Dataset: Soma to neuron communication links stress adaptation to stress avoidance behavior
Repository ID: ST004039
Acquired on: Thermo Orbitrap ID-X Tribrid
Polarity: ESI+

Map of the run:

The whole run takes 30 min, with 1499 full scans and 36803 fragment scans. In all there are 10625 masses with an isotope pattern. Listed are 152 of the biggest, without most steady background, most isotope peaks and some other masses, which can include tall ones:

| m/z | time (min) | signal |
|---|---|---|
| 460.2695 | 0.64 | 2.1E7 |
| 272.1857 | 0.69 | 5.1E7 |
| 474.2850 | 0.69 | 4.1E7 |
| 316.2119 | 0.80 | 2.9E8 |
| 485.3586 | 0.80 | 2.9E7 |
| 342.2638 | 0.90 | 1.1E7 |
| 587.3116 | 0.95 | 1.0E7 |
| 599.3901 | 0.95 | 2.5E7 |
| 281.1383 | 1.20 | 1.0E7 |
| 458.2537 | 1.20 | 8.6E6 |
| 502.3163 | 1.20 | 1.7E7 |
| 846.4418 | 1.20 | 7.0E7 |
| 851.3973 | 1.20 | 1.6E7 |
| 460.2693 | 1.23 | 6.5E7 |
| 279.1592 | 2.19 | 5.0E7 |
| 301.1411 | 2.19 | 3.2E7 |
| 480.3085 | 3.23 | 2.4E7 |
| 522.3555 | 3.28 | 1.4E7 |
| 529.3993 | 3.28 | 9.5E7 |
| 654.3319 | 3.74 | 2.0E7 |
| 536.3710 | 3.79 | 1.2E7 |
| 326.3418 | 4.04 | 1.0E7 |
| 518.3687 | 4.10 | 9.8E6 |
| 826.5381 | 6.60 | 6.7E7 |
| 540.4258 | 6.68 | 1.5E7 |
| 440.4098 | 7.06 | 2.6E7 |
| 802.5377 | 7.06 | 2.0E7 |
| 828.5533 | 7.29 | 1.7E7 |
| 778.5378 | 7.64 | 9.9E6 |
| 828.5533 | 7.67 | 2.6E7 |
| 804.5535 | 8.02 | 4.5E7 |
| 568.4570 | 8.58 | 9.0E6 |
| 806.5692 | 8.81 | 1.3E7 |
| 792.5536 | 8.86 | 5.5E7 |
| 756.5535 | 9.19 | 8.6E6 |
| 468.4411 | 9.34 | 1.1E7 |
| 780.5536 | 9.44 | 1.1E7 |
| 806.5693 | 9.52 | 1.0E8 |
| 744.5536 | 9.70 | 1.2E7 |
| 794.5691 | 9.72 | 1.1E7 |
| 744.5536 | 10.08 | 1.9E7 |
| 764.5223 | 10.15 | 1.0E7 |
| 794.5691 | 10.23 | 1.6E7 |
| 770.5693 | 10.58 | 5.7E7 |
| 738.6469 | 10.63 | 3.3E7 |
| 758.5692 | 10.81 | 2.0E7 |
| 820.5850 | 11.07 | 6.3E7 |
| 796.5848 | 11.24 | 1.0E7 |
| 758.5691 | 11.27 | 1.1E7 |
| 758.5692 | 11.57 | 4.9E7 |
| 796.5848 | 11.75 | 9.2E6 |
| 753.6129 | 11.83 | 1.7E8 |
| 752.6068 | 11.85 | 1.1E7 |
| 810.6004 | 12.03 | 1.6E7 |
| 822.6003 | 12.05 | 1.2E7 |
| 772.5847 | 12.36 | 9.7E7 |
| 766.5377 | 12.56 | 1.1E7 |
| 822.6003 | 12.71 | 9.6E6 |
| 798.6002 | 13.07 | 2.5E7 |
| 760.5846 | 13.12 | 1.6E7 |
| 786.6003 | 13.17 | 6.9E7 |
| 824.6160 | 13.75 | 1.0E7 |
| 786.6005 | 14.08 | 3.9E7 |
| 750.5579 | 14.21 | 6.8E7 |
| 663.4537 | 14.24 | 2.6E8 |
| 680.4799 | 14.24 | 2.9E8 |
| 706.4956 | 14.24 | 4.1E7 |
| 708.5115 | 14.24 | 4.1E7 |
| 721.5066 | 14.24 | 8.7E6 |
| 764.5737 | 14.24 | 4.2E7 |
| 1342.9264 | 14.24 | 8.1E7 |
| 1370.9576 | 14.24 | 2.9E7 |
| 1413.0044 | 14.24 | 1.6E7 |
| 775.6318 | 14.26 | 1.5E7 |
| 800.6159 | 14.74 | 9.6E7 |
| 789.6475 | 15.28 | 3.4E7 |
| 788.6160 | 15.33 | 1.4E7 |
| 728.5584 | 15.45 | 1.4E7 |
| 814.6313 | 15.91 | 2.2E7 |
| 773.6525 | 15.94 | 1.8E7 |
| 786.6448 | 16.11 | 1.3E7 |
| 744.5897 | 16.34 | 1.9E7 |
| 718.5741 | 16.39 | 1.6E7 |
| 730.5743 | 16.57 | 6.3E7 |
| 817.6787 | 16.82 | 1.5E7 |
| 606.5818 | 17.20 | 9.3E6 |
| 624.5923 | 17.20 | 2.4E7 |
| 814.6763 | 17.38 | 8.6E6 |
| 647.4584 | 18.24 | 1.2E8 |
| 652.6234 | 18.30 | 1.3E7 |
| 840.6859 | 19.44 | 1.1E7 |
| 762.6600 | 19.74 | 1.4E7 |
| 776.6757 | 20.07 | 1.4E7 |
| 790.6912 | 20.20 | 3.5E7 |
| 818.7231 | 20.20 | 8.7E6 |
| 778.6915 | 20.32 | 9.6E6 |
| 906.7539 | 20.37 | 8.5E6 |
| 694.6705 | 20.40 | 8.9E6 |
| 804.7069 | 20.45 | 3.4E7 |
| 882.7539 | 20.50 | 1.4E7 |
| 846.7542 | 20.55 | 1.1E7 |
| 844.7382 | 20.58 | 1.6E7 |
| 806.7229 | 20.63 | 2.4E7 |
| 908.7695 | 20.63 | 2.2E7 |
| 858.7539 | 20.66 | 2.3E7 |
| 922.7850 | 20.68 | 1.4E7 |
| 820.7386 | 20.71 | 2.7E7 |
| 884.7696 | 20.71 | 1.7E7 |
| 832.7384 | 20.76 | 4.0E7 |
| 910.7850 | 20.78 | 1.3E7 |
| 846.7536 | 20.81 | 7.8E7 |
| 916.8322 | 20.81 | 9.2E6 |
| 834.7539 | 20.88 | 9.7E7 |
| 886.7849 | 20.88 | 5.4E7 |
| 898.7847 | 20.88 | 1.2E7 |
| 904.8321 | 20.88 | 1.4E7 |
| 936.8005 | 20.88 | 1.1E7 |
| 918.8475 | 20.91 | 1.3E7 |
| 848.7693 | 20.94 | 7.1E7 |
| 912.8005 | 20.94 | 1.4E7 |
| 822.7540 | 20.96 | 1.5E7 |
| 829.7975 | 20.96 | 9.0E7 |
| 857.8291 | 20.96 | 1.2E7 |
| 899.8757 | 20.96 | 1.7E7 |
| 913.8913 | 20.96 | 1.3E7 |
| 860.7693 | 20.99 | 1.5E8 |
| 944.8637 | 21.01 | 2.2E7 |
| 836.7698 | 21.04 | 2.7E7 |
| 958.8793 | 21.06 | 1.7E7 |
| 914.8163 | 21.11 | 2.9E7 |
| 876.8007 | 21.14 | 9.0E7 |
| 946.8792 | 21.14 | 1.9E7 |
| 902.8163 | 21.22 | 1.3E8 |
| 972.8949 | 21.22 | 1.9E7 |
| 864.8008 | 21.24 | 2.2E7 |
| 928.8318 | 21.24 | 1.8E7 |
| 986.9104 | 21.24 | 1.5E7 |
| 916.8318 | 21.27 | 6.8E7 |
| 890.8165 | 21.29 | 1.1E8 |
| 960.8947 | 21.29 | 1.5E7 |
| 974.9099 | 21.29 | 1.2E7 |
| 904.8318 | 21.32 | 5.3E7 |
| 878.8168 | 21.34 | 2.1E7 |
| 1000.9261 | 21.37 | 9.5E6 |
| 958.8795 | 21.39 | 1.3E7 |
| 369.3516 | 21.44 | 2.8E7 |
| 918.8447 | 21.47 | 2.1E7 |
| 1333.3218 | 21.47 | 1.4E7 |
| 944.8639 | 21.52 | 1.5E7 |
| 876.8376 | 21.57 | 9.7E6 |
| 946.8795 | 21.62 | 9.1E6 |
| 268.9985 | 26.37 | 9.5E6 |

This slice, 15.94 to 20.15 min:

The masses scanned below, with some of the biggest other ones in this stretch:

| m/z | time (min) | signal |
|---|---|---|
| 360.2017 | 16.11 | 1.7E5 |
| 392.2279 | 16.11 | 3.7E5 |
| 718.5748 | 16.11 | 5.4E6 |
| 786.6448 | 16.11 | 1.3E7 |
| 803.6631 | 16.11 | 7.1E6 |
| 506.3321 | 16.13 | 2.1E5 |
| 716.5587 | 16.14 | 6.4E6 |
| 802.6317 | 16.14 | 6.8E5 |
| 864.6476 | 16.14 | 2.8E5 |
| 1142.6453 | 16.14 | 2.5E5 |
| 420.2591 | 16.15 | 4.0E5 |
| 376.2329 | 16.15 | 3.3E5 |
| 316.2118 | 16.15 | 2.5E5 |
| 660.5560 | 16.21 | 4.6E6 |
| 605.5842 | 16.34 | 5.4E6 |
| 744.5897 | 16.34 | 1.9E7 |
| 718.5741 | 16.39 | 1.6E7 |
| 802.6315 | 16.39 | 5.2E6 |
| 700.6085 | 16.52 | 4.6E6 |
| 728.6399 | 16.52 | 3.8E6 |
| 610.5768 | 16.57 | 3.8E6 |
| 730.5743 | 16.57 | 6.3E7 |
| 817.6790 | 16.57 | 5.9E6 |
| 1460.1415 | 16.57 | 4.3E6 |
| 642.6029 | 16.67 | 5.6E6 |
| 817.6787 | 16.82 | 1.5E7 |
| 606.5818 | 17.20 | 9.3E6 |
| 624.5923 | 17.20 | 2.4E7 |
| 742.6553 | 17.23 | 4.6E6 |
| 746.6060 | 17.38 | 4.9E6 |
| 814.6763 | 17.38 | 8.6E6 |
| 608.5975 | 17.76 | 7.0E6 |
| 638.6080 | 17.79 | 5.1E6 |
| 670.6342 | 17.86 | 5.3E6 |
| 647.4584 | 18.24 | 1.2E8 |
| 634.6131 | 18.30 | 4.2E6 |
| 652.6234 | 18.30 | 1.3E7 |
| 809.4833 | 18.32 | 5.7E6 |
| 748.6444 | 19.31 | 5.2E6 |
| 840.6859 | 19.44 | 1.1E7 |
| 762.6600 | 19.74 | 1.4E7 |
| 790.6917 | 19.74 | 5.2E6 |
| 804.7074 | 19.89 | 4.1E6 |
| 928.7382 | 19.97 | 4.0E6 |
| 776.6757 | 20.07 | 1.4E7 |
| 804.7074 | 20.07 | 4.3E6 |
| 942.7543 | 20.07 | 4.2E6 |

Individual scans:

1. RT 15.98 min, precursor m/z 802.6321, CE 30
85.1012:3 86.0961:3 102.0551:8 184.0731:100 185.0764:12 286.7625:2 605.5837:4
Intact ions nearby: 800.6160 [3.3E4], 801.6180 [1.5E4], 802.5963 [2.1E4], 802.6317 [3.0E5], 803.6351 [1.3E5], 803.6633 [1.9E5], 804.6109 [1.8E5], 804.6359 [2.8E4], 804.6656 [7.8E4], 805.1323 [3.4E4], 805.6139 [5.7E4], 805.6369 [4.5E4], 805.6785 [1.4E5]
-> Lipid: PC 37:1 (C45H88NO8P, [M+H]+).
Assigned peaks: 102.0551 = C4H8NO2+; 184.0731 = C5H15NO4P+

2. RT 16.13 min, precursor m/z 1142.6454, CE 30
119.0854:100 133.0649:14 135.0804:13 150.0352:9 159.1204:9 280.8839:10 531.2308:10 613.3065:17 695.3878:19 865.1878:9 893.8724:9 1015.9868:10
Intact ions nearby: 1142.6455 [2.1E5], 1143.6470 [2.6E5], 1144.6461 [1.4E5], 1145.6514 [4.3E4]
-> By mass alone: 135.0804 C9H11O+, 119.0854 C9H11+.

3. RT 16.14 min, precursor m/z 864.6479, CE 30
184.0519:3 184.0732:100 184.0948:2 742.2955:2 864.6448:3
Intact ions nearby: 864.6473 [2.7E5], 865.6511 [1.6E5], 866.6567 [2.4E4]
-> Ion C50H91NO8P+, likely [M+H]+ of C50H90NO8P; structure open. Estimated probability 0.89. Class: Glycerophospholipids.
Assigned peaks: 184.0732 = C5H15NO4P+; 864.6448 = C50H91NO8P+ (precursor)

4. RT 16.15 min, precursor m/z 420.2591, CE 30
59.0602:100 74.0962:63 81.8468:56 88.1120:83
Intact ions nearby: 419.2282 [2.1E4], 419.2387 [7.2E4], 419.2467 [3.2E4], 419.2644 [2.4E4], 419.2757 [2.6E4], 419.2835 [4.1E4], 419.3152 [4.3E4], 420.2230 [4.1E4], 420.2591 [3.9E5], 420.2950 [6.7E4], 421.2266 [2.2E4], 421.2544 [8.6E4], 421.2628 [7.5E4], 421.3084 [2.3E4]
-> Best ion formula, uncertain: C20H38NO8+. This scan alone may not settle the call. Much of the strong signal is not assigned to this ion.

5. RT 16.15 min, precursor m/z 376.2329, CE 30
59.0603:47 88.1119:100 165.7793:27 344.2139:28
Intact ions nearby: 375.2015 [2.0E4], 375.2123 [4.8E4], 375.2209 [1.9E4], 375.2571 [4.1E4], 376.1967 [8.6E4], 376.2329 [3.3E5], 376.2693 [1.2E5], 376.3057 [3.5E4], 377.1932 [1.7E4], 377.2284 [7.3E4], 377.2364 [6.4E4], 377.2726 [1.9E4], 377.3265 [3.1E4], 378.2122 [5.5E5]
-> Best ion formula, uncertain: C18H34NO7+. This scan alone may not settle the call. Much of the strong signal is not assigned to this ion.

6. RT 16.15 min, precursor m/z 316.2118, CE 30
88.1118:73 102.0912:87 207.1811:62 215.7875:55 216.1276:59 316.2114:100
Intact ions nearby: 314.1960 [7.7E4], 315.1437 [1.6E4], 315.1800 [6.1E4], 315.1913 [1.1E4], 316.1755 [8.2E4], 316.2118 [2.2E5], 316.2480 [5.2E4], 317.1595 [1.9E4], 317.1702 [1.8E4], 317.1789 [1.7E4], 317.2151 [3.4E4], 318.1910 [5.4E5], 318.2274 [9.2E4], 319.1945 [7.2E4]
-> The ion is C16H30NO5+. This scan alone may not settle the call.

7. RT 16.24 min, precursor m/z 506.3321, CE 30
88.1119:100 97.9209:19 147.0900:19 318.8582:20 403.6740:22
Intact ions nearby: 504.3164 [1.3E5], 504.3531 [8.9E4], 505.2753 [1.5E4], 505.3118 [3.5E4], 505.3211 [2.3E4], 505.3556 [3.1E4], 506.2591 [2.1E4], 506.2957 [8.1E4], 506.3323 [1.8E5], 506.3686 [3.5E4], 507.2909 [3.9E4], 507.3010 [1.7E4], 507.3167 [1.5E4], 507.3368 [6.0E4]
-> By mass alone: 88.1119 C5H14N+. Candidate ion formulas, none certain: C25H48NO9+, score 0.10.

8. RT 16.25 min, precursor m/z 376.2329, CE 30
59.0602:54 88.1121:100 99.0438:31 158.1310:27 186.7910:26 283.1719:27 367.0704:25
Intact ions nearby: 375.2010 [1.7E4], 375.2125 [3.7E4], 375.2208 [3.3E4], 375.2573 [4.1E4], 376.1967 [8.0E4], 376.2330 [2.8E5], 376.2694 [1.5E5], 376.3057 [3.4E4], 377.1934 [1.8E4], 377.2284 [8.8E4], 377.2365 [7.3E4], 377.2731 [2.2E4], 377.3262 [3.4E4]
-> Best ion formula, uncertain: C18H34NO7+. This scan alone may not settle the call. The spectrum may be mixed.

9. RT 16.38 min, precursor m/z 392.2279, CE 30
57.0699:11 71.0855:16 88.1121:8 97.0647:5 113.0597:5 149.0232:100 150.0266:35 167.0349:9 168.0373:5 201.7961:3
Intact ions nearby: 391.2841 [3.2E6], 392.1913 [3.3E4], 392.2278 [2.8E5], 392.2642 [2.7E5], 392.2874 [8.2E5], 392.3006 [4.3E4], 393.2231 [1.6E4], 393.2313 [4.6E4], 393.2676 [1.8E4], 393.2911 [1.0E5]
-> Best ion formula, uncertain: C18H34NO8+. This spectrum alone may not be enough to confirm it. Estimated probability 0.73. The spectrum may be mixed.
Assigned peaks: 57.0699 = C4H9+; 71.0855 = C5H11+; 97.0647 = C6H9O+; 113.0597 = C6H9O2+; 149.0232 = C8H5O3+

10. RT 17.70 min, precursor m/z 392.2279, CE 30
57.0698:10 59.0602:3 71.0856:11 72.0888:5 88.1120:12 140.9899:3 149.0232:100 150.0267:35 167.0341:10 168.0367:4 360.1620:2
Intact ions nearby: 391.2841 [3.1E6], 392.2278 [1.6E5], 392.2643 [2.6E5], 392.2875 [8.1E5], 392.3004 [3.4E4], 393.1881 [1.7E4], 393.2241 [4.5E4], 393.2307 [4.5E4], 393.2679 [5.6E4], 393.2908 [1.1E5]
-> Best ion formula, uncertain: C18H34NO8+. This spectrum alone may not be enough to confirm it. Estimated probability 0.66. The spectrum may be mixed.
Assigned peaks: 57.0698 = C4H9+; 71.0856 = C5H11+; 149.0232 = C8H5O3+; 167.0341 = C8H7O4+

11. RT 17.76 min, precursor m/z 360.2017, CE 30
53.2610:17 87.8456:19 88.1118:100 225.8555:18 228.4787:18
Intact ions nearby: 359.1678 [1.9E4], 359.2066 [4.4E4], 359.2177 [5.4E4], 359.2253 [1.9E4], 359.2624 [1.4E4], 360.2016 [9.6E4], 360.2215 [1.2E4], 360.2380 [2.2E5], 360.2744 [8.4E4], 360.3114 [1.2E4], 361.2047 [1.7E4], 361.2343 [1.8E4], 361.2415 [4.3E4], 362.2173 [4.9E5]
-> The ion is C17H30NO7+. This ion alone may not settle the call. Estimated probability 0.92. The spectrum may be mixed.
Assigned peaks: 88.1118 = C5H14N+

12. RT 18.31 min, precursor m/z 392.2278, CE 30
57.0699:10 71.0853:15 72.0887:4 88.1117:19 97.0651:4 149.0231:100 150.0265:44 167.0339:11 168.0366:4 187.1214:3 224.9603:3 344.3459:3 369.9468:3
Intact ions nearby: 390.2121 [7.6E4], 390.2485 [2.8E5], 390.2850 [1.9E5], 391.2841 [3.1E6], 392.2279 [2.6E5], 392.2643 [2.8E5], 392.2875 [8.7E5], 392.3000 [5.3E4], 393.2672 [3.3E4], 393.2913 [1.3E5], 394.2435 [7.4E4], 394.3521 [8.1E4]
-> Best ion formula, uncertain: C18H34NO8+. This ion alone may not settle the call. Estimated probability 0.57. The spectrum may be mixed.
Assigned peaks: 57.0699 = C4H9+; 71.0853 = C5H11+; 88.1117 = C5H14N+; 149.0231 = C8H5O3+; 167.0339 = C8H7O4+

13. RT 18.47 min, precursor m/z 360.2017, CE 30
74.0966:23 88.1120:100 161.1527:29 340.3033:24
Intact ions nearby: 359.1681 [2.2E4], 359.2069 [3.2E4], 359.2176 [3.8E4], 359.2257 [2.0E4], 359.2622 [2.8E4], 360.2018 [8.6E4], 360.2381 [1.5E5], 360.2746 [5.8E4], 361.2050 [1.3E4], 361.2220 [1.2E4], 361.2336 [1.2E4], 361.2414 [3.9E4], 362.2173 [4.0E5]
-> Best ion formula, uncertain: C17H30NO7+. This ion alone may not settle the call. Estimated probability 0.89. The spectrum may be mixed.
Assigned peaks: 74.0966 = C4H12N+; 88.1120 = C5H14N+; 161.1527 = C9H21O2+

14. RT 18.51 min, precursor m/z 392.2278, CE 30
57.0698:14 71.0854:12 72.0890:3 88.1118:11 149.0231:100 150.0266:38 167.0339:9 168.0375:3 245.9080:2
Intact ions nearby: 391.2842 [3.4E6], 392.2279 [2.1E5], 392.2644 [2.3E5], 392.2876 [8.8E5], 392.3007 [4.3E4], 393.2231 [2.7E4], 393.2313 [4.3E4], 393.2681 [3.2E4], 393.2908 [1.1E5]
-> Best ion formula, uncertain: C18H34NO8+. This ion alone may not settle the call. Estimated probability 0.76. The spectrum may be mixed.
Assigned peaks: 57.0698 = C4H9+; 71.0854 = C5H11+; 88.1118 = C5H14N+; 149.0231 = C8H5O3+; 167.0339 = C8H7O4+

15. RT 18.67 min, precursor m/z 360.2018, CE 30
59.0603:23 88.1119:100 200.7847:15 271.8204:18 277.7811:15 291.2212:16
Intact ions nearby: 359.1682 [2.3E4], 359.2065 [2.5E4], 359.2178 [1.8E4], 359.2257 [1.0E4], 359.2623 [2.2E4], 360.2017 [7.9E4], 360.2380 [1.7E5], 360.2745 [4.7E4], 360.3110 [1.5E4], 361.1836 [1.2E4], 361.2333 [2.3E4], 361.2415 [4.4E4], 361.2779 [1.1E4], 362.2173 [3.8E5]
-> The ion is C17H30NO7+. This ion alone may not settle the call. Estimated probability 0.92.
Assigned peaks: 88.1119 = C5H14N+

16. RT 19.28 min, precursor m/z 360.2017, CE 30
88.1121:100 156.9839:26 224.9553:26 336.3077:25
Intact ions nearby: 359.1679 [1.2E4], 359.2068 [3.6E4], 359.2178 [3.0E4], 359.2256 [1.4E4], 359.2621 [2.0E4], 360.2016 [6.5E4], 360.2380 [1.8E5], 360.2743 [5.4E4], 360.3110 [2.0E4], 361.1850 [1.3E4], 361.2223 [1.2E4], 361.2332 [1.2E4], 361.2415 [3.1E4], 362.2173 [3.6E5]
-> Best ion formula, uncertain: C17H30NO7+. This ion alone may not settle the call. Estimated probability 0.77. The spectrum may be mixed.
Assigned peaks: 88.1121 = C5H14N+

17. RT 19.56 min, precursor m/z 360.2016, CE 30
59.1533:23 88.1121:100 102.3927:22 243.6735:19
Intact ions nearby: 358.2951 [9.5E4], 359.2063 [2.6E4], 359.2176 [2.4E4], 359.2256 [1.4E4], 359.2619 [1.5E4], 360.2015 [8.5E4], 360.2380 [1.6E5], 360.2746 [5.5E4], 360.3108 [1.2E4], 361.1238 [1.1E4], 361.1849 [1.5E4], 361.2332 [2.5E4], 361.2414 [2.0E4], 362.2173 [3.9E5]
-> Best ion formula, uncertain: C17H30NO7+. This ion alone may not settle the call. Estimated probability 0.83. The spectrum may be mixed.
Assigned peaks: 88.1121 = C5H14N+

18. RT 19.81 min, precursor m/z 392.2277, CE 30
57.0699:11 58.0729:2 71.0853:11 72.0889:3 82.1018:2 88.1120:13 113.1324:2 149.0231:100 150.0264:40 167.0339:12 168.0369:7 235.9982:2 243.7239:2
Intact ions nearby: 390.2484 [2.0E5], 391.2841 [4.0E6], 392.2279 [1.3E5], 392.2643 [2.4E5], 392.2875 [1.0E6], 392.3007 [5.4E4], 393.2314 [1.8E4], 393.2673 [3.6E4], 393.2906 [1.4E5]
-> Best ion formula, uncertain: C18H34NO8+. This spectrum alone may not be enough to confirm it. Estimated probability 0.65. The spectrum may be mixed.
Assigned peaks: 57.0699 = C4H9+; 71.0853 = C5H11+; 149.0231 = C8H5O3+; 167.0339 = C8H7O4+

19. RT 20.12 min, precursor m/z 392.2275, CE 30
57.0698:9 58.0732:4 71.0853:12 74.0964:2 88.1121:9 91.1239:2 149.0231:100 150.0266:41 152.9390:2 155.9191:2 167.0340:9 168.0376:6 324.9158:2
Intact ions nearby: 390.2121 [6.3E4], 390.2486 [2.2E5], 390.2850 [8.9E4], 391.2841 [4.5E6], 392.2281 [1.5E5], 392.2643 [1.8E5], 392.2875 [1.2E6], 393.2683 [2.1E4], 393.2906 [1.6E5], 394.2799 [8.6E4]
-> Best ion formula, uncertain: C18H34NO8+. This spectrum alone may not be enough to confirm it. Estimated probability 0.60. The spectrum may be mixed.
Assigned peaks: 57.0698 = C4H9+; 71.0853 = C5H11+; 149.0231 = C8H5O3+; 167.0340 = C8H7O4+

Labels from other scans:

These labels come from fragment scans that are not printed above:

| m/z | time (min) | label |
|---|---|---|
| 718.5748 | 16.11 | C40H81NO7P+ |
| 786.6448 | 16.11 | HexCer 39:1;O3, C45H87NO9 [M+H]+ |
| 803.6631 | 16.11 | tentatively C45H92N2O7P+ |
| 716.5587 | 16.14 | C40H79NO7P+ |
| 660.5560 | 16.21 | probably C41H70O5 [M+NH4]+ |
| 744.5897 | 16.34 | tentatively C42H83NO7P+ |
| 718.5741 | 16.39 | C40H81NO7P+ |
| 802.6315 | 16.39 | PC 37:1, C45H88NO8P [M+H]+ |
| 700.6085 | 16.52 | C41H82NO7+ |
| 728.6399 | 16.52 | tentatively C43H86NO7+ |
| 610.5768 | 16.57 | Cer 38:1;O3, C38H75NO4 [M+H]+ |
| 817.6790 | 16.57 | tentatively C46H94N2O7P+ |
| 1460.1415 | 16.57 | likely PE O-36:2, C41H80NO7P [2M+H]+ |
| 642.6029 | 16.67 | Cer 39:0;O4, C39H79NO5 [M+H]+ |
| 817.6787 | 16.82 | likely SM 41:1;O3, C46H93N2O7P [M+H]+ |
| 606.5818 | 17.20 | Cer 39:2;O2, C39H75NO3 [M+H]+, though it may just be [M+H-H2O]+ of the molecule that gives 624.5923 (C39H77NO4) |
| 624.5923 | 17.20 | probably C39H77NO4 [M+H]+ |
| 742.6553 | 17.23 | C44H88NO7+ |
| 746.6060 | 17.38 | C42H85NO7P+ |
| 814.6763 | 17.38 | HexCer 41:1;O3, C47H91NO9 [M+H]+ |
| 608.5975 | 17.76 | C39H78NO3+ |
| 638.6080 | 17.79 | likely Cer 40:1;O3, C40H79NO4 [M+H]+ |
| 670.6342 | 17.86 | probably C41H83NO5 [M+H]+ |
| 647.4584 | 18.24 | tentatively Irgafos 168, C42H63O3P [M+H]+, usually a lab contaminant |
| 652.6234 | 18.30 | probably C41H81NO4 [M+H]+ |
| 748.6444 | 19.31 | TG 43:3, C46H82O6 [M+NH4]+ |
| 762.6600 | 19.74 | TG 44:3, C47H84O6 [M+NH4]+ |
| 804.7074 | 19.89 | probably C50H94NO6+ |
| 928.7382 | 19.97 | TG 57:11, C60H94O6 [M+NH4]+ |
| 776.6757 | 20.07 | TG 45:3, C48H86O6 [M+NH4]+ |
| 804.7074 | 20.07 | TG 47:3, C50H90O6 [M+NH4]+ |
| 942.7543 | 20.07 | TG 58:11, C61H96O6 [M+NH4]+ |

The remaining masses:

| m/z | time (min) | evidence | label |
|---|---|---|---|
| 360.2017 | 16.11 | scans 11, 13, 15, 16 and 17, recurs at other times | probably C17H30NO7+ (the spectrum may be mixed) (perhaps background, or a peak's tail) |
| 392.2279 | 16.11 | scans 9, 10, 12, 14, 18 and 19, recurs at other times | tentatively C18H34NO8+ (the spectrum may be mixed) (perhaps background, or a peak's tail) |
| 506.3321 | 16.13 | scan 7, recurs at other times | no label (perhaps background, or a peak's tail) |
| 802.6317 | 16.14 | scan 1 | PC 37:1, C45H88NO8P [M+H]+ |
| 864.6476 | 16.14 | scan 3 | probably C50H90NO8P [M+H]+ |
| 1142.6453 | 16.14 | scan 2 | no label |
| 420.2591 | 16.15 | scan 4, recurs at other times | tentatively C20H38NO8+ (the spectrum may be mixed) (perhaps background, or a peak's tail) |
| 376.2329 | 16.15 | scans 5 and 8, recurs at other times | tentatively C18H34NO7+ (the spectrum may be mixed) (perhaps background, or a peak's tail) |
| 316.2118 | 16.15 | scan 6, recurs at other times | probably C16H30NO5+ (perhaps background, or a peak's tail) |
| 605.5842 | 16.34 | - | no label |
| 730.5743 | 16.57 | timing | probably [M+H]+ of the molecule that gives 1460.1415 (likely PE O-36:2) |
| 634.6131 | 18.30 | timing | probably [M+H-H2O]+ of the molecule that gives 652.6234 (C41H81NO4) |
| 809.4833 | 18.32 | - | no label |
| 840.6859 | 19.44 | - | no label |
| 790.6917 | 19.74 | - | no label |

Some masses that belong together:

- At 16.57 min, 2 masses probably come from one molecule, likely PE O-36:2 (C41H80NO7P): 1460.1415 [2M+H]+ and 730.5743 [M+H]+.
- At 18.30 min, 2 masses probably come from one molecule, C41H81NO4: 652.6234 [M+H]+ and 634.6131 [M+H-H2O]+.